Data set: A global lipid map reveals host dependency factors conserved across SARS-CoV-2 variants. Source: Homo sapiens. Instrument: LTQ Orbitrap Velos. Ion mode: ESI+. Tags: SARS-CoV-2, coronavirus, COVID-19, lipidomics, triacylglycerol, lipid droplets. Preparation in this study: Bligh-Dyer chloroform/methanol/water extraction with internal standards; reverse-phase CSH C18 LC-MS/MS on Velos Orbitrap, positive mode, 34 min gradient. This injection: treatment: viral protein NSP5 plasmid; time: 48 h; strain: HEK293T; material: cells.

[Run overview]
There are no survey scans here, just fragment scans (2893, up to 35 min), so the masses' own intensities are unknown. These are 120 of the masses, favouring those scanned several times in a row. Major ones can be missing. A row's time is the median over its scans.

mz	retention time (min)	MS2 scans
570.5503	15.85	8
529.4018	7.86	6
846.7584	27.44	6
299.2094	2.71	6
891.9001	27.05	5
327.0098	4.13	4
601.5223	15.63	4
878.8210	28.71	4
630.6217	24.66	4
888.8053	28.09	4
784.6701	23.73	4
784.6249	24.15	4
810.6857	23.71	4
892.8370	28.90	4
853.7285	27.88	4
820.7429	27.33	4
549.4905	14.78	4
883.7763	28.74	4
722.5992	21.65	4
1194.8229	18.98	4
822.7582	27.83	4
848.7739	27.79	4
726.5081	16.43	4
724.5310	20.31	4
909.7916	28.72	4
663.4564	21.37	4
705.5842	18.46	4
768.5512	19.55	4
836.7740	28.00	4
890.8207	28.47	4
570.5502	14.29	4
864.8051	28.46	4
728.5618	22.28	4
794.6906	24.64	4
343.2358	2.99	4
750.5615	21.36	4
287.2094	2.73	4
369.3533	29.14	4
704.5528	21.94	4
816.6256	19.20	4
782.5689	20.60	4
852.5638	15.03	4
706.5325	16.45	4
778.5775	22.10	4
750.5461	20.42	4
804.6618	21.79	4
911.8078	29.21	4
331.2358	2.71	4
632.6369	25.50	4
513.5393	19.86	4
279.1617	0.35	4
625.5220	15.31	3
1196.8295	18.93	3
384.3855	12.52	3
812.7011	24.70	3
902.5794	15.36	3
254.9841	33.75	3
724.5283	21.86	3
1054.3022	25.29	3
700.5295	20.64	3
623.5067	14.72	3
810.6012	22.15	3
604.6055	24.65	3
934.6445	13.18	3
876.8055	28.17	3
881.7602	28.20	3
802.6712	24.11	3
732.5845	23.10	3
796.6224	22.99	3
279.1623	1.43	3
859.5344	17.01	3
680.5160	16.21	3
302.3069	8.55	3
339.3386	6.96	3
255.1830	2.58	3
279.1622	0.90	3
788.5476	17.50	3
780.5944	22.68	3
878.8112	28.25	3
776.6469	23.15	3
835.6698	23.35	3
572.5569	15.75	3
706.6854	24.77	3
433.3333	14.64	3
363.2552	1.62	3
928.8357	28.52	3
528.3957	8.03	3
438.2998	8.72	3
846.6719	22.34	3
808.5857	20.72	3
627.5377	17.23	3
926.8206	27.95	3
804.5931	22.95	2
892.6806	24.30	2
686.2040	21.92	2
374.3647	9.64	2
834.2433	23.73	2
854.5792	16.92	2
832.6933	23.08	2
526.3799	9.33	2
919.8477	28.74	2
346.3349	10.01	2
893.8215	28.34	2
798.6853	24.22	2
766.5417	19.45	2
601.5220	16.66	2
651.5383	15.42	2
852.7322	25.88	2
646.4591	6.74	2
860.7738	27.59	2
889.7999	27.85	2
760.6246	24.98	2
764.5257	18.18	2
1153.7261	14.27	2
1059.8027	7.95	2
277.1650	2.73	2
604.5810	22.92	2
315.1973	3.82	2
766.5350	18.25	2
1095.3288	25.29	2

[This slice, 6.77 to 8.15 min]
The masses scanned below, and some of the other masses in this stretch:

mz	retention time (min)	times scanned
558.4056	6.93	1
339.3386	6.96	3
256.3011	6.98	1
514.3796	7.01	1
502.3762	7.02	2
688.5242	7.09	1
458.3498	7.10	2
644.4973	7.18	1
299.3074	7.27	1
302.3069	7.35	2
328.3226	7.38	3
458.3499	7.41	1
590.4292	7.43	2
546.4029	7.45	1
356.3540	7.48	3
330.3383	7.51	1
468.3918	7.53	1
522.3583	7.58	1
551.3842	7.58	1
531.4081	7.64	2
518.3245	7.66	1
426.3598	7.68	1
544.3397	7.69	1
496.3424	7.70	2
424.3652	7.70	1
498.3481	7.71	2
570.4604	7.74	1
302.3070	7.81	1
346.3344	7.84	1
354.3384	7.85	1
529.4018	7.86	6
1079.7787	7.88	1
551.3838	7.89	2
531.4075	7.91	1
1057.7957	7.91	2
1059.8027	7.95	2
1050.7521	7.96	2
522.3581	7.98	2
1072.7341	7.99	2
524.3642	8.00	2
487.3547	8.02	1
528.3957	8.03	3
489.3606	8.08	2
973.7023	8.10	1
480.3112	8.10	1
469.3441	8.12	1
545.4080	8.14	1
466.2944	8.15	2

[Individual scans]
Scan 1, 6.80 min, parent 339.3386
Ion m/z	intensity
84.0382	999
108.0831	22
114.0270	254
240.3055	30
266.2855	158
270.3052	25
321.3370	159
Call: Ion formula C21H43N2O+; adduct and structure open. This scan alone may not settle the call. Much of the strong signal is not assigned to this ion.

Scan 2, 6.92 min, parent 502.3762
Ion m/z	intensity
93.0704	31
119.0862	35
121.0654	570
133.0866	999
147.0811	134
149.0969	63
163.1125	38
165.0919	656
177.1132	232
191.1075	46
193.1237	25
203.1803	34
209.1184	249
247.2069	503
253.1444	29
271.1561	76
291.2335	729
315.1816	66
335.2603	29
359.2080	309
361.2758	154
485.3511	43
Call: Tentatively CCCCCCCCCc1ccc(OCCOCCOCCOCCOCCOCCO)cc1 or a related isomer (C27H48O7, [M+NH4]+). (p = 0.51). Class: Benzene and substituted derivatives.
Annotated peaks: 121.0654 = C8H9O+ | 147.0811 = C10H11O+ | 149.0969 = C10H13O+ | 165.0919 = C10H13O2+ | 191.1075 = C12H15O2+ | 209.1184 = C12H17O3+ | 247.2069 = C17H27O+ | 271.1561 = C14H23O5+ | 315.1816 = C16H27O6+ | 359.2080 = C18H31O7+ | 485.3511 = C27H49O7+
Possible structures for C27H48O7 [M+NH4]+ (probability): CCCCCCCCCc1ccc(OCCOCCOCCOCCOCCOCCO)cc1, p=0.37 | CCCCCCC(C)(C)c1ccc(OCCOCCOCCOCCOCCOCCO)cc1, p=0.29 | CCC(C)CCC(CC)c1ccc(OCCOCCOCCOCCOCCOCCO)cc1, p=0.04 | not listed, p=0.30

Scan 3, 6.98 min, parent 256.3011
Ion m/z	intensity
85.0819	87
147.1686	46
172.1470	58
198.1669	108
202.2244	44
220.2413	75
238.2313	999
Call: Best ion formula, uncertain: C17H38N+. Much of the strong signal is not assigned to this ion.

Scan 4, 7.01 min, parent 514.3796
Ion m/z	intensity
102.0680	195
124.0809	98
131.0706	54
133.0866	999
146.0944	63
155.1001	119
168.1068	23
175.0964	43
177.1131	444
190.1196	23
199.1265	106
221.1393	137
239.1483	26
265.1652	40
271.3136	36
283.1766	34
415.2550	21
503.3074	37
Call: Small ions: 133.0866 C6H13O3+, 131.0706 C6H11O3+. Commonly read as 133.0866 (polyethylene glycol unit), though other structures fit.

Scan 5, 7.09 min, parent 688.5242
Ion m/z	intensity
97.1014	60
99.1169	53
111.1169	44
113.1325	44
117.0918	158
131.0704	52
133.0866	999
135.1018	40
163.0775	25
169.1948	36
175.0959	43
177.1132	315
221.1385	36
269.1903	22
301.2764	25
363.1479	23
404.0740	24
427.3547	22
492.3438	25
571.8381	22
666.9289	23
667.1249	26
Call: Tentatively CCCCCCCCCCCCOCCOCCOCCOCCOCCOCCOCCOCCOCCOCCOCCO or a related isomer (C34H70O12, [M+NH4]+). (p = 0.68). Class: Organooxygen compounds.
Annotated peaks: 97.1014 = C7H13+ | 99.1169 = C7H15+ | 111.1169 = C8H15+ | 113.1325 = C8H17+ | 117.0918 = C6H13O2+ | 131.0704 = C6H11O3+ | 133.0866 = C6H13O3+ | 135.1018 = C6H15O3+ | 177.1132 = C8H17O4+

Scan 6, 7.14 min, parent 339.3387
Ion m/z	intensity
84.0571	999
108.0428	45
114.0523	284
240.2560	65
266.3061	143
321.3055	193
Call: Best ion formula, uncertain: C21H43N2O+. This scan alone may not settle the call. (p = 0.82)

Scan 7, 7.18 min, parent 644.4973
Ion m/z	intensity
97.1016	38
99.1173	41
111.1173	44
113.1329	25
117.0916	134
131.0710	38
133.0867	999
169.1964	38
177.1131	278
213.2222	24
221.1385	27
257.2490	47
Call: Tentatively CCCCCCCCCCCCOCCOCCOCCOCCOCCOCCOCCOCCOCCOCCO or a related isomer (C32H66O11, [M+NH4]+). (p = 0.70). Class: Organooxygen compounds.
Annotated peaks: 99.1173 = C7H15+ | 111.1173 = C8H15+ | 117.0916 = C6H13O2+ | 133.0867 = C6H13O3+ | 177.1131 = C8H17O4+ | 257.2490 = C16H33O2+

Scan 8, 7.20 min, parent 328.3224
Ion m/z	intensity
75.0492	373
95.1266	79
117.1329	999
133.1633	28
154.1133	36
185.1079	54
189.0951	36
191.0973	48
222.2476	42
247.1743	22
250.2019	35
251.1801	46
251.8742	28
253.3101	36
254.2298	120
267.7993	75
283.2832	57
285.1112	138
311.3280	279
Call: Ion formula C20H42NO2+; adduct and structure open. Much of the strong signal is not assigned to this ion.

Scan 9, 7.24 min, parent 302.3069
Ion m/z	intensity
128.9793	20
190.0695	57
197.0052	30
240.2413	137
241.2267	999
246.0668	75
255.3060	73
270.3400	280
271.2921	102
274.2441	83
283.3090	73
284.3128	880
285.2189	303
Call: Ion formula C18H40NO2+; adduct and structure open. Much of the strong signal is not assigned to this ion.

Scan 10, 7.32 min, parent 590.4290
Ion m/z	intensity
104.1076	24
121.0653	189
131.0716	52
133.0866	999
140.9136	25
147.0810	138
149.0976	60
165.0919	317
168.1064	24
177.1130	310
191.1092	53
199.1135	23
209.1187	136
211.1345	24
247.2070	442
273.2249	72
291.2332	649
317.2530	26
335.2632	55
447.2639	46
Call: Tentatively CCCCCCCCCc1ccc(OCCOCCOCCOCCOCCOCCOCCOCCO)cc1 or a related isomer (C31H56O9, [M+NH4]+). (p = 0.52).
Annotated peaks: 121.0653 = C8H9O+ | 131.0716 = C6H11O3+ | 147.0810 = C10H11O+ | 149.0976 = C10H13O+ | 165.0919 = C10H13O2+ | 209.1187 = C12H17O3+ | 247.2070 = C17H27O+ | 291.2332 = C19H31O2+
Possible structures for C31H56O9 [M+NH4]+ (probability): CCCCCCCCCc1ccc(OCCOCCOCCOCCOCCOCCOCCOCCO)cc1, p=0.30 | CCC(C)CCC(CC)c1ccc(OCCOCCOCCOCCOCCOCCOCCOCCO)cc1, p=0.04 | CCCCCCC(C)(C)c1ccc(OCCOCCOCCOCCOCCOCCOCCOCCO)cc1, p=0.04 | CCCCC(CCCC)c1ccc(OCCOCCOCCOCCOCCOCCOCCOCCO)cc1, p=0.03 | not listed, p=0.59

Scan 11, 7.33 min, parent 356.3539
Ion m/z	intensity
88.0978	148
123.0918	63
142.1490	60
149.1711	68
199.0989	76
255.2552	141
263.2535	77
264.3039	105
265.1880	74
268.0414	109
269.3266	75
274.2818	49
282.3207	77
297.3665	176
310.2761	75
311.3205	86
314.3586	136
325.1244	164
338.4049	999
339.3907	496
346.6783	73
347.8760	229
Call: Best ion formula, uncertain: C22H46NO2+. Much of the strong signal is not assigned to this ion.

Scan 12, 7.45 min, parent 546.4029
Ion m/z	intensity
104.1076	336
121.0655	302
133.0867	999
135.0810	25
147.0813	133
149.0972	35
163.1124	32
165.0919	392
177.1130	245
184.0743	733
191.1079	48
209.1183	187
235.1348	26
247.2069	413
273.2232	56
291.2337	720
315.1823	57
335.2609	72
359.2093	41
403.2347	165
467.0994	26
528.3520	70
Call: Small ions: 165.0919 C10H13O2+, 133.0867 C6H13O3+, 121.0655 C8H9O+, 104.1076 C5H14NO+. Commonly read as 133.0867 (polyethylene glycol unit), 104.1076 (choline), though other structures fit.

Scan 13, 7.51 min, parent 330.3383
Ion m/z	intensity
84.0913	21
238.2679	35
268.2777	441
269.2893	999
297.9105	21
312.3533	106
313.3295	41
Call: Ion formula C20H44NO2+; adduct and structure open. Much of the strong signal is not assigned to this ion.

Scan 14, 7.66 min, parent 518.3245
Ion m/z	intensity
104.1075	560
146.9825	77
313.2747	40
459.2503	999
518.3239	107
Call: Probably LPC 16:0, C24H50NO7P, as [M+Na]+. (p = 0.73).
Annotated peaks: 104.1075 = C5H14NO+ | 146.9825 = C2H5NaO4P+ | 313.2747 = C19H37O3+ | 459.2503 = C21H41NaO7P+ | 518.3239 = C24H50NNaO7P+ precursor

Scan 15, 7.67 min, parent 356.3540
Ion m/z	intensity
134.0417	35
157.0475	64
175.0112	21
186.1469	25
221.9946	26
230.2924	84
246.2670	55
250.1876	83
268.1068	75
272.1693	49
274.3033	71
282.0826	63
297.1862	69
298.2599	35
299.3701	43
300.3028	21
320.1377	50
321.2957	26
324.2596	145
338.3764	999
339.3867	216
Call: Best ion formula, uncertain: C22H46NO2+. Much of the strong signal is not assigned to this ion.

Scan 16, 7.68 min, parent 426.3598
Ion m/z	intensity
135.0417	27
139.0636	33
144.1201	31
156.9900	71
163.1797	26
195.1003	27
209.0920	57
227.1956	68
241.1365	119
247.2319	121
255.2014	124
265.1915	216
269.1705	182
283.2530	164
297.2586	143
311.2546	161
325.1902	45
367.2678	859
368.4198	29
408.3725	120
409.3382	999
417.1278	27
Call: Best ion formula, uncertain: C25H48NO4+. Much of the strong signal is not assigned to this ion.

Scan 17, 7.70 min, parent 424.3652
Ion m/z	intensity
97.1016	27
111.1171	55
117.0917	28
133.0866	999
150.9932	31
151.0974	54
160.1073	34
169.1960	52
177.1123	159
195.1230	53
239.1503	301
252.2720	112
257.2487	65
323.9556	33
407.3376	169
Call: Likely Laureth-5, CCCCCCCCCCCCOCCOCCOCCOCCOCCO or a close isomer (C22H46O6, [M+NH4]+). (p = 0.77). Class: Organooxygen compounds.
Annotated peaks: 111.1171 = C8H15+ | 151.0974 = C6H15O4+ | 169.1960 = C12H25+ | 195.1230 = C8H19O5+ | 239.1503 = C10H23O6+ | 407.3376 = C22H47O6+

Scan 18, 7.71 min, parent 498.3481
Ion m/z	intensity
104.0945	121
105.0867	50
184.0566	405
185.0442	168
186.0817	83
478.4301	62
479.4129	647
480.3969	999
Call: Best ion formula, uncertain: C24H51NO7P+. The selected precursor is its M+2 isotope peak.

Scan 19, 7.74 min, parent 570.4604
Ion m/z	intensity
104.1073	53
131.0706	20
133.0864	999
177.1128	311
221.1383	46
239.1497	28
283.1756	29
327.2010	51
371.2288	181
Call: C29H64NO9+; most likely C29H60O9 as [M+NH4]+. No structure assigned. (p = 0.92). Class: Organooxygen compounds.
Annotated peaks: 133.0864 = C6H13O3+ | 177.1128 = C8H17O4+ | 371.2288 = C16H35O9+
Possible structures for C29H60O9 [M+NH4]+ (probability): CCCCCCCCCCCC(C)OCCOCCOCCOCCOCCOCCOCCOCCO, p=0.27 | CCCCCCCCCCCCCOCCOCCOCCOCCOCCOCCOCCOCCO, p=0.18 | not listed, p=0.55

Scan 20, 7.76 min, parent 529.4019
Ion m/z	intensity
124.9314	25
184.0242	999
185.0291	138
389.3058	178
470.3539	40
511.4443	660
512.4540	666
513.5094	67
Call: Best ion formula, uncertain: C32H53N2O4+. This scan alone may not settle the call. Much of the strong signal is not assigned to this ion.

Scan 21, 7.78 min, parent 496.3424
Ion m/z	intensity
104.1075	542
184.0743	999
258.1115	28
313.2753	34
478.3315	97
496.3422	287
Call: Appears at about the same time as scan 14, and together they fit one molecule, C24H50NO7P, as [M+Na]+ there and [M+H]+ here. LPC 16:0, C24H50NO7P, [M+H]+; lysophosphatidylcholine by its class-specific fragments. Branching and the place of the chain on the backbone are not determined.
Annotated peaks: 104.1075 = C5H14NO+ | 184.0743 = C5H15NO4P+ | 478.3315 = C24H49NO6P+ | 496.3422 = C24H51NO7P+ precursor

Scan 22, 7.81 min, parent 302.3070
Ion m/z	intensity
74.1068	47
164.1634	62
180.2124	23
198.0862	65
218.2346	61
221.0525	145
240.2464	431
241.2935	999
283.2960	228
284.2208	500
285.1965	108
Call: Best ion formula, uncertain: C18H40NO2+. Much of the strong signal is not assigned to this ion.

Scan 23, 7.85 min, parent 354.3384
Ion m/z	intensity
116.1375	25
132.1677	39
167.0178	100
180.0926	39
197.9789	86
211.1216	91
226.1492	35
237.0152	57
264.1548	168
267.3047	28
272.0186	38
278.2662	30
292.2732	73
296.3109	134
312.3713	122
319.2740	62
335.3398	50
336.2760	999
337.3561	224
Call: Best ion formula, uncertain: C22H44NO2+. Much of the strong signal is not assigned to this ion.

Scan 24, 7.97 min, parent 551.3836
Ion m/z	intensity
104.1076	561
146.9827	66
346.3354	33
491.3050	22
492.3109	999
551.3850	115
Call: Precursor loses C3H9N to 492.3109. Small ions: 104.1076 C5H14NO+. Commonly read as 104.1076 (choline), though other structures fit.

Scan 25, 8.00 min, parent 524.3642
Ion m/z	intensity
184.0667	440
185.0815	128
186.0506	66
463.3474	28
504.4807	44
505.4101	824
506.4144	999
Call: Ion formula C26H53NO7P+; adduct and structure open. The selected precursor is its M+2 isotope peak.

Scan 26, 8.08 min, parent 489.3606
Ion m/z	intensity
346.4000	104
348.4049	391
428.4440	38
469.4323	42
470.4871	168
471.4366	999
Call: Best ion formula, uncertain: C30H49O5+. This scan alone may not settle the call. Much of the strong signal is not assigned to this ion.

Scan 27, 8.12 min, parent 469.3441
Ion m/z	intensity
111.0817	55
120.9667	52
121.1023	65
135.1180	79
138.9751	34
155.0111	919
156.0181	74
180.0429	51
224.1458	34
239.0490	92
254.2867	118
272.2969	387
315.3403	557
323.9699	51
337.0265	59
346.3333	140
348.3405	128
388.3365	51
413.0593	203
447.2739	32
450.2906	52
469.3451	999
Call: Small ions: 135.1180 C10H15+, 121.1023 C9H13+.

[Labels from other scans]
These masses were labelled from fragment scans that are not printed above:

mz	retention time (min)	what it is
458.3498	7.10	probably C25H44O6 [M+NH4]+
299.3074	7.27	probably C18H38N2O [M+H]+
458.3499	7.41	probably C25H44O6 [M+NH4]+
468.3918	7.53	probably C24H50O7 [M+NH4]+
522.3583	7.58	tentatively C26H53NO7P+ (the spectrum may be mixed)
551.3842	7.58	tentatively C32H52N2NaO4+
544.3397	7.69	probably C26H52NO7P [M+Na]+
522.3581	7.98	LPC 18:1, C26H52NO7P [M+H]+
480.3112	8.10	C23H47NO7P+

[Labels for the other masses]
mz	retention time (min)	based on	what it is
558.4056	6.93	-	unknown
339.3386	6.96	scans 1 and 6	probably C21H43N2O+ (the spectrum may be mixed)
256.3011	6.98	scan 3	tentatively C17H38N+ (the spectrum may be mixed)
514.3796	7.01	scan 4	unknown
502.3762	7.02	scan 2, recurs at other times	tentatively CCCCCCCCCc1ccc(OCCOCCOCCOCCOCCOCCO)cc1 or an isomer, C27H48O7 [M+NH4]+, usually a lab contaminant (perhaps background, or a peak's tail)
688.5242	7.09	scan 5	tentatively CCCCCCCCCCCCOCCOCCOCCOCCOCCOCCOCCOCCOCCOCCOCCO or an isomer, C34H70O12 [M+NH4]+, usually a lab contaminant
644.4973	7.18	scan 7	tentatively CCCCCCCCCCCCOCCOCCOCCOCCOCCOCCOCCOCCOCCOCCO or an isomer, C32H66O11 [M+NH4]+, usually a lab contaminant
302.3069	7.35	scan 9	probably C18H40NO2+ (the spectrum may be mixed)
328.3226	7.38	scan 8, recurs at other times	probably C20H42NO2+ (the spectrum may be mixed) (perhaps background, or a peak's tail)
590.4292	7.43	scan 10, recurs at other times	tentatively CCCCCCCCCc1ccc(OCCOCCOCCOCCOCCOCCOCCOCCO)cc1 or an isomer, C31H56O9 [M+NH4]+, usually a lab contaminant (perhaps background, or a peak's tail)
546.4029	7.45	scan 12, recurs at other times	unknown (perhaps background, or a peak's tail)
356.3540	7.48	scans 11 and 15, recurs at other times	tentatively C22H46NO2+ (the spectrum may be mixed) (perhaps background, or a peak's tail)
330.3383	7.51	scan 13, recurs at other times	probably C20H44NO2+ (the spectrum may be mixed) (perhaps background, or a peak's tail)
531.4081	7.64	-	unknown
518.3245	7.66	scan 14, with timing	probably [M+Na]+ of the molecule that gives 496.3424 (LPC 16:0)
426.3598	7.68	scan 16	tentatively C25H48NO4+ (the spectrum may be mixed)
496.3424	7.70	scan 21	LPC 16:0, C24H50NO7P [M+H]+
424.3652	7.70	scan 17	likely Laureth-5 or an isomer, C22H46O6 [M+NH4]+, usually a lab contaminant
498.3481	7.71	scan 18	perhaps an isotope peak of C24H51NO7P+
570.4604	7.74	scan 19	probably C29H60O9 [M+NH4]+
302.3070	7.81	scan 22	tentatively C18H40NO2+ (the spectrum may be mixed)
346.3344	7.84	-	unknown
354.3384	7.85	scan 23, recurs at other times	tentatively C22H44NO2+ (the spectrum may be mixed) (perhaps background, or a peak's tail)
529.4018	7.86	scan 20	tentatively C32H53N2O4+ (the spectrum may be mixed)
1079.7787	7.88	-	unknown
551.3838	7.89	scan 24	unknown
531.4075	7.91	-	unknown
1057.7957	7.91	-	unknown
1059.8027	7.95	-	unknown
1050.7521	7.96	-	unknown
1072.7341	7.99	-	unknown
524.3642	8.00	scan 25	perhaps an isotope peak of C26H53NO7P+
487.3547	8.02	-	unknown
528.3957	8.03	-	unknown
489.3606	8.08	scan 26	tentatively C30H49O5+ (the spectrum may be mixed)
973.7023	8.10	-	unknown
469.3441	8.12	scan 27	unknown
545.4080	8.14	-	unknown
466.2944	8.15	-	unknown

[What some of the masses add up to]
- At 7.70 min, 2 masses probably come from one molecule, LPC 16:0 (C24H50NO7P): 496.3424 [M+H]+ and 518.3245 [M+Na]+.